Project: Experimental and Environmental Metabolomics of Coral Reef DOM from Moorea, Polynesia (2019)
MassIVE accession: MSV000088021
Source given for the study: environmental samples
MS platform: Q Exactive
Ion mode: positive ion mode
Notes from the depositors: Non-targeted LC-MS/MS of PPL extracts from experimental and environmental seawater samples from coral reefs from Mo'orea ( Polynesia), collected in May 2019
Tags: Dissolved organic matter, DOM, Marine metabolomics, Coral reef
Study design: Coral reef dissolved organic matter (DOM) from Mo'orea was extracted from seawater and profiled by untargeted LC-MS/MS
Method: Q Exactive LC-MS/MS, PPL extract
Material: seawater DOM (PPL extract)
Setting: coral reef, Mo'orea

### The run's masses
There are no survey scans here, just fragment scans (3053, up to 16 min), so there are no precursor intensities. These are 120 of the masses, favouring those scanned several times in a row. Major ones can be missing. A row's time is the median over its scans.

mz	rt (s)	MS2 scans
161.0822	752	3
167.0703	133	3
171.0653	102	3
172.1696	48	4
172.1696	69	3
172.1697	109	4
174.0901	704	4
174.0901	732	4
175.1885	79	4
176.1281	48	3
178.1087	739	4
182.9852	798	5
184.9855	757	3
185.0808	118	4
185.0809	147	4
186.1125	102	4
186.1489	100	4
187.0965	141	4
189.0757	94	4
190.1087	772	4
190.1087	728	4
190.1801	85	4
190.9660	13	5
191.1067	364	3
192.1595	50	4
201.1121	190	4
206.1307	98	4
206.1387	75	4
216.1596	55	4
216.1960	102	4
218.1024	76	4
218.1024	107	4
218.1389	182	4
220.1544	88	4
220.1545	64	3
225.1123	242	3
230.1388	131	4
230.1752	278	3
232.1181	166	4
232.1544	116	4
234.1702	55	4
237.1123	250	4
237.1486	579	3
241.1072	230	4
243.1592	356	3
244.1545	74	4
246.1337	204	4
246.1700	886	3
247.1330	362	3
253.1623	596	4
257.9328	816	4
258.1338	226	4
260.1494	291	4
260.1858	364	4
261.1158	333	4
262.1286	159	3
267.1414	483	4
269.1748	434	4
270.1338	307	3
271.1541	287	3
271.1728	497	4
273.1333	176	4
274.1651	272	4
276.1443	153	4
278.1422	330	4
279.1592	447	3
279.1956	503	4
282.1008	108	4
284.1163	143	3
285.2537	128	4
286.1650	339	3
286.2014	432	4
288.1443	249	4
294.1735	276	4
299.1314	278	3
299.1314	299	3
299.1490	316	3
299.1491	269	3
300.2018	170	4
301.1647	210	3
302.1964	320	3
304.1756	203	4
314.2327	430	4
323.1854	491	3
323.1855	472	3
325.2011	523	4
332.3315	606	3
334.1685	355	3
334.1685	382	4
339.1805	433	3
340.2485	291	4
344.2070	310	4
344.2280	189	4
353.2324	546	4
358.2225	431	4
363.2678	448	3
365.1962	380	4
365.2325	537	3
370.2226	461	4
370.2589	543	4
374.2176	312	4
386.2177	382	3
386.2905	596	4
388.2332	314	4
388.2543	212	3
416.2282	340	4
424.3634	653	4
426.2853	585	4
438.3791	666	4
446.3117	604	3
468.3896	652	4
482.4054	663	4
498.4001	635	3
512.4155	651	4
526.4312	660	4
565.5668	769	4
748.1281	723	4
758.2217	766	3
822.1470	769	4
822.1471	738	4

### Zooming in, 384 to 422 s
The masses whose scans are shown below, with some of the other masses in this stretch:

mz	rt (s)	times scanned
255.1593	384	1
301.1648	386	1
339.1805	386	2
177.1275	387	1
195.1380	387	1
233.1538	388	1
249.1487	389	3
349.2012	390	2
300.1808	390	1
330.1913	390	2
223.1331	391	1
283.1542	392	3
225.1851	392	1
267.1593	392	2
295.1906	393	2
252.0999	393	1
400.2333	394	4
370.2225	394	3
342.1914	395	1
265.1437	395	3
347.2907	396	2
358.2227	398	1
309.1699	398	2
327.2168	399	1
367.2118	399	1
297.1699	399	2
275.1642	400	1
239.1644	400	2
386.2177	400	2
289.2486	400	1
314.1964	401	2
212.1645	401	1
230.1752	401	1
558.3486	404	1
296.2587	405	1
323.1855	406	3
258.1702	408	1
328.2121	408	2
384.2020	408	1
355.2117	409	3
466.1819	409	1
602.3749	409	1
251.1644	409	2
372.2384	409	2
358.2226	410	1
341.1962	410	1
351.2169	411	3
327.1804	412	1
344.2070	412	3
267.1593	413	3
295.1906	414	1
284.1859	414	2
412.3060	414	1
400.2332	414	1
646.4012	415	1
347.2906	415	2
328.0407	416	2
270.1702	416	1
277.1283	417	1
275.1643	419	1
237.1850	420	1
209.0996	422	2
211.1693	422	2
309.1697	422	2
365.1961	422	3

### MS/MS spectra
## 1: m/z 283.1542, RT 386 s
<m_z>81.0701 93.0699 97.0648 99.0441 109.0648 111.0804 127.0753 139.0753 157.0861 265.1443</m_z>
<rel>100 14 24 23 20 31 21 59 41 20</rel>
Composition C15H23O5+; not identified further. Confidence 1.00.
Fragment ions:
  81.0701: C6H9+
  93.0699: C7H9+
  97.0648: C6H9O+
  99.0441: C5H7O2+
  109.0648: C7H9O+
  111.0804: C7H11O+
  127.0753: C7H11O2+
  139.0753: C8H11O2+
  157.0861: C8H13O3+
  265.1443: C15H21O4+

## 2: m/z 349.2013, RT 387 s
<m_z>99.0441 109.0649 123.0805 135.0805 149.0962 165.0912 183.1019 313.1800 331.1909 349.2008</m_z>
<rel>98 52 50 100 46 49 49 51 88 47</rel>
Composition C20H29O5+; not identified further. Confidence 0.99.
Fragment ions:
  99.0441: C5H7O2+
  109.0649: C7H9O+
  165.0912: C10H13O2+
  183.1019: C10H15O3+
  313.1800: C20H25O3+
  331.1909: C20H27O4+
  349.2008: precursor

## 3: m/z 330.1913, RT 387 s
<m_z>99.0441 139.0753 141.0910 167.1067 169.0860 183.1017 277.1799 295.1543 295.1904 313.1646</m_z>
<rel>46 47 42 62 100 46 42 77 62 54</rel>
C16H28NO6+; most likely C16H24O6 as [M+NH4]+. No structure assigned. Confidence 0.99.
Fragment ions:
  99.0441: C5H7O2+
  139.0753: C8H11O2+
  141.0910: C8H13O2+
  167.1067: C10H15O2+
  169.0860: C9H13O3+
  183.1017: C10H15O3+
  295.1543: C16H23O5+
  313.1646: C16H25O6+

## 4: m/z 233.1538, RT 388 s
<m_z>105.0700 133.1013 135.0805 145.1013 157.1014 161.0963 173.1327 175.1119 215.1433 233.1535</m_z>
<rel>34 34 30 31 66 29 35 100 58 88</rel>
Composition C15H21O2+; not identified further. Confidence 1.00.
Fragment ions:
  105.0700: C8H9+
  145.1013: C11H13+
  157.1014: C12H13+
  161.0963: C11H13O+
  173.1327: C13H17+
  175.1119: C12H15O+
  215.1433: C15H19O+
  233.1535: precursor

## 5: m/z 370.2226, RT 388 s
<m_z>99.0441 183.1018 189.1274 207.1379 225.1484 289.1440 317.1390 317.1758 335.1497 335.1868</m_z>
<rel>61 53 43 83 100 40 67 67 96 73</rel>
C19H32NO6+; most likely C19H28O6 as [M+NH4]+. No structure assigned. Confidence 0.96.
Fragment ions:
  99.0441: C5H7O2+
  183.1018: C10H15O3+
  189.1274: C13H17O+
  207.1379: C13H19O2+
  225.1484: C13H21O3+
  289.1440: C17H21O4+
  317.1758: C19H25O4+

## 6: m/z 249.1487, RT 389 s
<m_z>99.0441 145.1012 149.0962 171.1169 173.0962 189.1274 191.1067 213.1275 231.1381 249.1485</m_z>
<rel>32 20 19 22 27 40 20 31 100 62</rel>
Composition C15H21O3+; not identified further. Confidence 1.00. Likely class: Prenol lipids.
Fragment ions:
  99.0441: C5H7O2+
  145.1012: C11H13+
  171.1169: C13H15+
  173.0962: C12H13O+
  189.1274: C13H17O+
  191.1067: C12H15O2+
  213.1275: C15H17O+
  231.1381: C15H19O2+
  249.1485: precursor

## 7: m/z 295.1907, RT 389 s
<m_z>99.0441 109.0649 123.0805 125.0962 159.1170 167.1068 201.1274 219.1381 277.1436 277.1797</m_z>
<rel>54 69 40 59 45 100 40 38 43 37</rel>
Composition C17H27O4+; not identified further. Confidence 1.00.
Fragment ions:
  99.0441: C5H7O2+
  109.0649: C7H9O+
  125.0962: C8H13O+
  159.1170: C12H15+
  167.1068: C10H15O2+
  201.1274: C14H17O+
  219.1381: C14H19O2+
  277.1797: C17H25O3+

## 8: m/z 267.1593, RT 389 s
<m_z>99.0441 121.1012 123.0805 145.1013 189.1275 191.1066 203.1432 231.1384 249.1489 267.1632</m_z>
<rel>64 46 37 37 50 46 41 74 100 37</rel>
Composition C15H23O4+; not identified further. Confidence 1.00.
Fragment ions:
  99.0441: C5H7O2+
  145.1013: C11H13+
  189.1275: C13H17O+
  191.1066: C12H15O2+
  203.1432: C14H19O+
  231.1384: C15H19O2+
  249.1489: C15H21O3+

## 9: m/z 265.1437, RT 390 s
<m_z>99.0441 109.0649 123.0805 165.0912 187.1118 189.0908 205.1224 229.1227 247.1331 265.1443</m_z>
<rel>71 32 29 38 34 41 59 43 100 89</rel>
Composition C15H21O4+; not identified further. Confidence 1.00.
Fragment ions:
  99.0441: C5H7O2+
  109.0649: C7H9O+
  165.0912: C10H13O2+
  187.1118: C13H15O+
  189.0908: C12H13O2+
  205.1224: C13H17O2+
  229.1227: C15H17O2+
  247.1331: C15H19O3+
  265.1443: precursor

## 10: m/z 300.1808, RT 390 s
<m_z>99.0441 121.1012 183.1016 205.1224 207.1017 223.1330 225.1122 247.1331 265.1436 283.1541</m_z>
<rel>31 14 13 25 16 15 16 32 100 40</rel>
C15H26NO5+; most likely C15H22O5 as [M+NH4]+. No structure assigned. Confidence 0.99.
Fragment ions:
  99.0441: C5H7O2+
  183.1016: C10H15O3+
  205.1224: C13H17O2+
  207.1017: C12H15O3+
  223.1330: C13H19O3+
  225.1122: C12H17O4+
  247.1331: C15H19O3+
  265.1436: C15H21O4+
  283.1541: C15H23O5+

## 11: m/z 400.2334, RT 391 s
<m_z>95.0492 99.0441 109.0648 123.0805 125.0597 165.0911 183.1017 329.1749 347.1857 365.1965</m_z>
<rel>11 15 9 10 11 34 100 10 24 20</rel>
C20H34NO7+; most likely C20H30O7 as [M+NH4]+. No structure assigned. Confidence 0.98.
Fragment ions:
  95.0492: C6H7O+
  99.0441: C5H7O2+
  109.0648: C7H9O+
  125.0597: C7H9O2+
  165.0911: C10H13O2+
  183.1017: C10H15O3+
  329.1749: C20H25O4+
  347.1857: C20H27O5+
  365.1965: C20H29O6+

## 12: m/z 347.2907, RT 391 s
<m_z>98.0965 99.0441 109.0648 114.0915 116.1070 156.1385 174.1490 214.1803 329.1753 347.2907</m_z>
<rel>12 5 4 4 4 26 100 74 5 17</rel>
Composition C18H39N2O4+; not identified further. Confidence 0.92.
Fragment ions:
  98.0965: C6H12N+
  99.0441: C5H7O2+
  109.0648: C7H9O+
  116.1070: C6H14NO+
  156.1385: C9H18NO+
  174.1490: C9H20NO2+
  214.1803: C12H24NO2+
  347.2907: precursor

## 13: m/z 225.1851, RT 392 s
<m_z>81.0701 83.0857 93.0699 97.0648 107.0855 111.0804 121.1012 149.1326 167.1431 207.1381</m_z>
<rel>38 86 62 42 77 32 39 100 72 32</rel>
Composition C14H25O2+; not identified further. Confidence 0.99.
Fragment ions:
  81.0701: C6H9+
  83.0857: C6H11+
  93.0699: C7H9+
  97.0648: C6H9O+
  107.0855: C8H11+
  111.0804: C7H11O+
  149.1326: C11H17+
  167.1431: C11H19O+

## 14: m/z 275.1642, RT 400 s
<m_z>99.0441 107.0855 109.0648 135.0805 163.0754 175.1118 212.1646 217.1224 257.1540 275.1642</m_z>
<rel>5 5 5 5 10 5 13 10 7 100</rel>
Composition C17H23O3+; not identified further. Confidence 0.97.
Fragment ions:
  99.0441: C5H7O2+
  107.0855: C8H11+
  109.0648: C7H9O+
  163.0754: C10H11O2+
  175.1118: C12H15O+
  217.1224: C14H17O2+
  257.1540: C17H21O2+
  275.1642: precursor

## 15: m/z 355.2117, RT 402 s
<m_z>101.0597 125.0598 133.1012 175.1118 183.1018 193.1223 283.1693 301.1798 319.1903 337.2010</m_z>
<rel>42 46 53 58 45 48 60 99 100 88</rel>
Composition C19H31O6+; not identified further. Confidence 0.98.
Fragment ions:
  101.0597: C5H9O2+
  125.0598: C7H9O2+
  175.1118: C12H15O+
  183.1018: C10H15O3+
  193.1223: C12H17O2+
  283.1693: C19H23O2+
  301.1798: C19H25O3+
  319.1903: C19H27O4+
  337.2010: C19H29O5+

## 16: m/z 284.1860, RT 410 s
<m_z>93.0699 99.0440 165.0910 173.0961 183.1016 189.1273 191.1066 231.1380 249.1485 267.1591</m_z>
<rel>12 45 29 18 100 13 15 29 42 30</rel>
C15H26NO4+; most likely C15H22O4 as [M+NH4]+. No structure assigned. Confidence 0.98.
Fragment ions:
  93.0699: C7H9+
  99.0440: C5H7O2+
  165.0910: C10H13O2+
  173.0961: C12H13O+
  183.1016: C10H15O3+
  189.1273: C13H17O+
  191.1066: C12H15O2+
  231.1380: C15H19O2+
  249.1485: C15H21O3+
  267.1591: C15H23O4+

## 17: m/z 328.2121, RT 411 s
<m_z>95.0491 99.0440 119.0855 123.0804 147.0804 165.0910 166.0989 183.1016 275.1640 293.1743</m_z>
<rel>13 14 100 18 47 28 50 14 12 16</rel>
Composition C17H30NO5+; not identified further. Confidence 0.99.
Fragment ions:
  95.0491: C6H7O+
  99.0440: C5H7O2+
  119.0855: C9H11+
  147.0804: C10H11O+
  165.0910: C10H13O2+
  166.0989: C10H14O2+•
  183.1016: C10H15O3+
  275.1640: C17H23O3+
  293.1743: C17H25O4+

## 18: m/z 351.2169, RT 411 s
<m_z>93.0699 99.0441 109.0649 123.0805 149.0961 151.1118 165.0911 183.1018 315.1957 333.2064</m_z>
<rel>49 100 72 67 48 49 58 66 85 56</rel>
Composition C20H31O5+; not identified further. Confidence 1.00.
Fragment ions:
  93.0699: C7H9+
  99.0441: C5H7O2+
  109.0649: C7H9O+
  151.1118: C10H15O+
  165.0911: C10H13O2+
  183.1018: C10H15O3+
  315.1957: C20H27O3+
  333.2064: C20H29O4+

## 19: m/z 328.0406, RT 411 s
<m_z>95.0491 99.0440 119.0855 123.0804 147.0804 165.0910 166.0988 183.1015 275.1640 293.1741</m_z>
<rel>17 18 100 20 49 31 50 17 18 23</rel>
Small ions: 119.0855 C9H11+, 99.0440 C5H7O2+, 95.0491 C6H7O+. Candidate ion formulas, none certain: C14H15ClNO4S+, score 0.36.

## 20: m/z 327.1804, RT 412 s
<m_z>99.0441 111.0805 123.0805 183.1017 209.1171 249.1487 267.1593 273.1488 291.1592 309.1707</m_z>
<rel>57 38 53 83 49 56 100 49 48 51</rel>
Composition C17H27O6+; not identified further. Confidence 0.97.
Fragment ions:
  99.0441: C5H7O2+
  111.0805: C7H11O+
  183.1017: C10H15O3+
  209.1171: C12H17O3+
  249.1487: C15H21O3+
  267.1593: C15H23O4+
  273.1488: C17H21O3+
  291.1592: C17H23O4+
  309.1707: C17H25O5+

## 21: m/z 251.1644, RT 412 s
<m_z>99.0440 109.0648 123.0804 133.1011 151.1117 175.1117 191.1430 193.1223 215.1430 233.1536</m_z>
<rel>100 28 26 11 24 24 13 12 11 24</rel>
Composition C15H23O3+; not identified further. Confidence 1.00.
Fragment ions:
  99.0440: C5H7O2+
  109.0648: C7H9O+
  151.1117: C10H15O+
  175.1117: C12H15O+
  191.1430: C13H19O+
  193.1223: C12H17O2+
  215.1430: C15H19O+
  233.1536: C15H21O2+

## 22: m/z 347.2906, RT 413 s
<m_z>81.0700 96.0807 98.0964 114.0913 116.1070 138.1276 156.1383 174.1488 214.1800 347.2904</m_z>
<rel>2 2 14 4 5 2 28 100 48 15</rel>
Composition C18H39N2O4+; not identified further. Confidence 0.92.
Fragment ions:
  98.0964: C6H12N+
  114.0913: C6H12NO+
  116.1070: C6H14NO+
  156.1383: C9H18NO+
  174.1488: C9H20NO2+
  214.1800: C12H24NO2+
  347.2904: precursor

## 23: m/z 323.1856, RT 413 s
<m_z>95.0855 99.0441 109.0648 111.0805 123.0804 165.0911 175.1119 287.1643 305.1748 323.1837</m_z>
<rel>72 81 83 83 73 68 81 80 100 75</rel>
Composition C18H27O5+; not identified further. Confidence 0.98.
Fragment ions:
  95.0855: C7H11+
  99.0441: C5H7O2+
  109.0648: C7H9O+
  111.0805: C7H11O+
  165.0911: C10H13O2+
  175.1119: C12H15O+
  287.1643: C18H23O3+
  305.1748: C18H25O4+
  323.1837: precursor

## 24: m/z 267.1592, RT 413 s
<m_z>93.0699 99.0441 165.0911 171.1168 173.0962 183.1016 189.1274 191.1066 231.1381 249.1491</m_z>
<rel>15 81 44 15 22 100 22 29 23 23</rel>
Composition C15H23O4+; not identified further. Confidence 1.00.
Fragment ions:
  93.0699: C7H9+
  99.0441: C5H7O2+
  165.0911: C10H13O2+
  171.1168: C13H15+
  173.0962: C12H13O+
  183.1016: C10H15O3+
  189.1274: C13H17O+
  191.1066: C12H15O2+
  231.1381: C15H19O2+
  249.1491: C15H21O3+

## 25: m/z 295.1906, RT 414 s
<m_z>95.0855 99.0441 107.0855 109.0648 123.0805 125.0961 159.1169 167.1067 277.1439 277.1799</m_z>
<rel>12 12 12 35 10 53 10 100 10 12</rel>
C17H27O4+; most likely C17H26O4 as [M+H]+. No structure assigned. Confidence 0.85.
Fragment ions:
  95.0855: C7H11+
  99.0441: C5H7O2+
  107.0855: C8H11+
  109.0648: C7H9O+
  125.0961: C8H13O+
  159.1169: C12H15+
  167.1067: C10H15O2+
  277.1799: C17H25O3+

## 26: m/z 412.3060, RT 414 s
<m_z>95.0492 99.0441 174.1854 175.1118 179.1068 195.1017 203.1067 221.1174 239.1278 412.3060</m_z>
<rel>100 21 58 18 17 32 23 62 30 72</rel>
Ion formula probably C23H42NO5+. Confidence 0.85.
Fragment ions:
  95.0492: C6H7O+
  99.0441: C5H7O2+
  174.1854: C10H24NO+
  175.1118: C12H15O+
  179.1068: C11H15O2+
  195.1017: C11H15O3+
  203.1067: C13H15O2+
  221.1174: C13H17O3+
  239.1278: C13H19O4+
  412.3060: precursor

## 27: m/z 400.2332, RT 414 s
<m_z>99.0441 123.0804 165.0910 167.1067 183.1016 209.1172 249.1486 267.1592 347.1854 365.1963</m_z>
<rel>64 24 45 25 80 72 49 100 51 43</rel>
C20H34NO7+; most likely C20H30O7 as [M+NH4]+. No structure assigned. Confidence 0.99.
Fragment ions:
  99.0441: C5H7O2+
  165.0910: C10H13O2+
  167.1067: C10H15O2+
  183.1016: C10H15O3+
  209.1172: C12H17O3+
  249.1486: C15H21O3+
  267.1592: C15H23O4+
  347.1854: C20H27O5+
  365.1963: C20H29O6+

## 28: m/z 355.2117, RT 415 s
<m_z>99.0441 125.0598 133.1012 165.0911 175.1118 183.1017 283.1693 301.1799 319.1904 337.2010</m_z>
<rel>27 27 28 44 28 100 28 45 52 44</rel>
Composition C19H31O6+; not identified further. Confidence 0.97.
Fragment ions:
  99.0441: C5H7O2+
  125.0598: C7H9O2+
  165.0911: C10H13O2+
  175.1118: C12H15O+
  183.1017: C10H15O3+
  283.1693: C19H23O2+
  301.1799: C19H25O3+
  319.1904: C19H27O4+
  337.2010: C19H29O5+

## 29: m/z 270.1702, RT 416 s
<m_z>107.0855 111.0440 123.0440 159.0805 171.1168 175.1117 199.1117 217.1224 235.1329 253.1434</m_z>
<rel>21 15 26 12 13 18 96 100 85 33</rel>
C14H24NO4+; most likely C14H20O4 as [M+NH4]+. No structure assigned. Confidence 0.99.
Fragment ions:
  107.0855: C8H11+
  111.0440: C6H7O2+
  123.0440: C7H7O2+
  159.0805: C11H11O+
  171.1168: C13H15+
  175.1117: C12H15O+
  199.1117: C14H15O+
  217.1224: C14H17O2+
  235.1329: C14H19O3+
  253.1434: C14H21O4+

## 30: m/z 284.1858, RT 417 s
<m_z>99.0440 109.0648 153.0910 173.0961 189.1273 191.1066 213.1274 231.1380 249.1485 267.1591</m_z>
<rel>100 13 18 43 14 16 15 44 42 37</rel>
C15H26NO4+; most likely C15H22O4 as [M+NH4]+. No structure assigned. Confidence 0.99.
Fragment ions:
  99.0440: C5H7O2+
  109.0648: C7H9O+
  153.0910: C9H13O2+
  173.0961: C12H13O+
  189.1273: C13H17O+
  191.1066: C12H15O2+
  213.1274: C15H17O+
  231.1380: C15H19O2+
  249.1485: C15H21O3+
  267.1591: C15H23O4+

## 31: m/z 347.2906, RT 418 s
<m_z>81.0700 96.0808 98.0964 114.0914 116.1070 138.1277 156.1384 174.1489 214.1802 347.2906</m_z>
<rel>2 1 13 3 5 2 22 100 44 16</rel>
Composition C18H39N2O4+; not identified further. Confidence 0.92.
Fragment ions:
  98.0964: C6H12N+
  116.1070: C6H14NO+
  156.1384: C9H18NO+
  174.1489: C9H20NO2+
  214.1802: C12H24NO2+
  347.2906: precursor

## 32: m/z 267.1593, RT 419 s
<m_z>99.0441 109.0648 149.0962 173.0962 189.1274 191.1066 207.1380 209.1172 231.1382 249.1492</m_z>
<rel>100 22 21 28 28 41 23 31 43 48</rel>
Composition C15H23O4+; not identified further. Confidence 1.00.
Fragment ions:
  99.0441: C5H7O2+
  109.0648: C7H9O+
  173.0962: C12H13O+
  189.1274: C13H17O+
  191.1066: C12H15O2+
  207.1380: C13H19O2+
  209.1172: C12H17O3+
  231.1382: C15H19O2+
  249.1492: C15H21O3+

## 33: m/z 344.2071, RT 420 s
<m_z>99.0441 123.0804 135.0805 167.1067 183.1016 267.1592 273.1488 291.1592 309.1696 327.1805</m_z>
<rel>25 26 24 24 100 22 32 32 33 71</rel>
C17H30NO6+; most likely C17H26O6 as [M+NH4]+. No structure assigned. Confidence 0.95.
Fragment ions:
  99.0441: C5H7O2+
  167.1067: C10H15O2+
  183.1016: C10H15O3+
  267.1592: C15H23O4+
  273.1488: C17H21O3+
  291.1592: C17H23O4+
  309.1696: C17H25O5+
  327.1805: C17H27O6+

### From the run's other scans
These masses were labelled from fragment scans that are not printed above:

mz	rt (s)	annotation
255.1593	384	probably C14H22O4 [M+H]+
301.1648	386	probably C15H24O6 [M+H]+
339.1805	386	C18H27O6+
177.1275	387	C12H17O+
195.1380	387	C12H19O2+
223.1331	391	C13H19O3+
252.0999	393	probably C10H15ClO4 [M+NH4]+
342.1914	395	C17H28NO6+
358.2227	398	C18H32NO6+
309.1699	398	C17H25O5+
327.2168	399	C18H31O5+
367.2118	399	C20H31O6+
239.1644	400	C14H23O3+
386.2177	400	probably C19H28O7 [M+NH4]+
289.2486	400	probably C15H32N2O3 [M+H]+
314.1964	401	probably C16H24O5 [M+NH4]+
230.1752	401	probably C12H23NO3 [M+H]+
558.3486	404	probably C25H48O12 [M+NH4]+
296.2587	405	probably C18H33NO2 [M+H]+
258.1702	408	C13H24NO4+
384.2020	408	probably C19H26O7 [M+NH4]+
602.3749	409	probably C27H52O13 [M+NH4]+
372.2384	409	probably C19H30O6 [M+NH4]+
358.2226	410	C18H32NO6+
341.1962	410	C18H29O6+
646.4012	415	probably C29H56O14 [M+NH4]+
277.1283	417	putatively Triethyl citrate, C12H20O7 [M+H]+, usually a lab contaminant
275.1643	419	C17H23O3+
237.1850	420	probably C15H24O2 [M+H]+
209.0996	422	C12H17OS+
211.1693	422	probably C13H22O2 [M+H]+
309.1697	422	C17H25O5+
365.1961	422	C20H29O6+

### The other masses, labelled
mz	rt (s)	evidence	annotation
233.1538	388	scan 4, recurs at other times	C15H21O2+ (perhaps background, or a peak's tail)
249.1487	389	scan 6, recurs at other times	C15H21O3+ (perhaps background, or a peak's tail)
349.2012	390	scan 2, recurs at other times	C20H29O5+ (perhaps background, or a peak's tail)
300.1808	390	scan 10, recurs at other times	probably C15H22O5 [M+NH4]+ (perhaps background, or a peak's tail)
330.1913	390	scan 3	probably C16H24O6 [M+NH4]+
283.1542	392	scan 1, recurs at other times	C15H23O5+ (perhaps background, or a peak's tail)
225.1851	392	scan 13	C14H25O2+
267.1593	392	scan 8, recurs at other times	C15H23O4+ (perhaps background, or a peak's tail)
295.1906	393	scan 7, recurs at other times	C17H27O4+ (perhaps background, or a peak's tail)
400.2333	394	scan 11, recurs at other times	probably C20H30O7 [M+NH4]+ (perhaps background, or a peak's tail)
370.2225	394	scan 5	probably C19H28O6 [M+NH4]+
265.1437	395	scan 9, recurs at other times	C15H21O4+ (perhaps background, or a peak's tail)
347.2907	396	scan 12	C18H39N2O4+
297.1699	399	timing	probably [M+H]+ of the molecule that gives 314.1964 (C16H24O5)
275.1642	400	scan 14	C17H23O3+
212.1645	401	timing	probably [M+H-H2O]+ of the molecule that gives 230.1752 (C12H23NO3)
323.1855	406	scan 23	C18H27O5+
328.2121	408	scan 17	C17H30NO5+
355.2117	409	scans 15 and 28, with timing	probably [M+H]+ of the molecule that gives 372.2384 (C19H30O6)
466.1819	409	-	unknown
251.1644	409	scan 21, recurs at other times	C15H23O3+ (perhaps background, or a peak's tail)
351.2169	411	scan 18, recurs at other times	C20H31O5+ (perhaps background, or a peak's tail)
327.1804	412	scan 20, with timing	probably [M+H]+ of the molecule that gives 344.2070 (C17H26O6)
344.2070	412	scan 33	probably C17H26O6 [M+NH4]+
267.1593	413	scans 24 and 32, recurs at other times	C15H23O4+ (perhaps background, or a peak's tail)
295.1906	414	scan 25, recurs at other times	probably C17H26O4 [M+H]+ (perhaps background, or a peak's tail)
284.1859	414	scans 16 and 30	probably C15H22O4 [M+NH4]+
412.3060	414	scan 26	tentatively C23H42NO5+
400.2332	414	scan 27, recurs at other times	probably C20H30O7 [M+NH4]+ (perhaps background, or a peak's tail)
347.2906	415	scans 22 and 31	C18H39N2O4+
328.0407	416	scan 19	unknown
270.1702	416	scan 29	probably C14H20O4 [M+NH4]+

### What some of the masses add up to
- At 401 s, 2 masses probably come from one molecule, C16H24O5: 314.1964 [M+NH4]+ and 297.1699 [M+H]+.
- At 401 s, 2 masses probably come from one molecule, C12H23NO3: 230.1752 [M+H]+ and 212.1645 [M+H-H2O]+.
- At 409 s, 2 masses probably come from one molecule, C19H30O6: 372.2384 [M+NH4]+ and 355.2117 [M+H]+.
- At 412 s, 2 masses probably come from one molecule, C17H26O6: 344.2070 [M+NH4]+ and 327.1804 [M+H]+.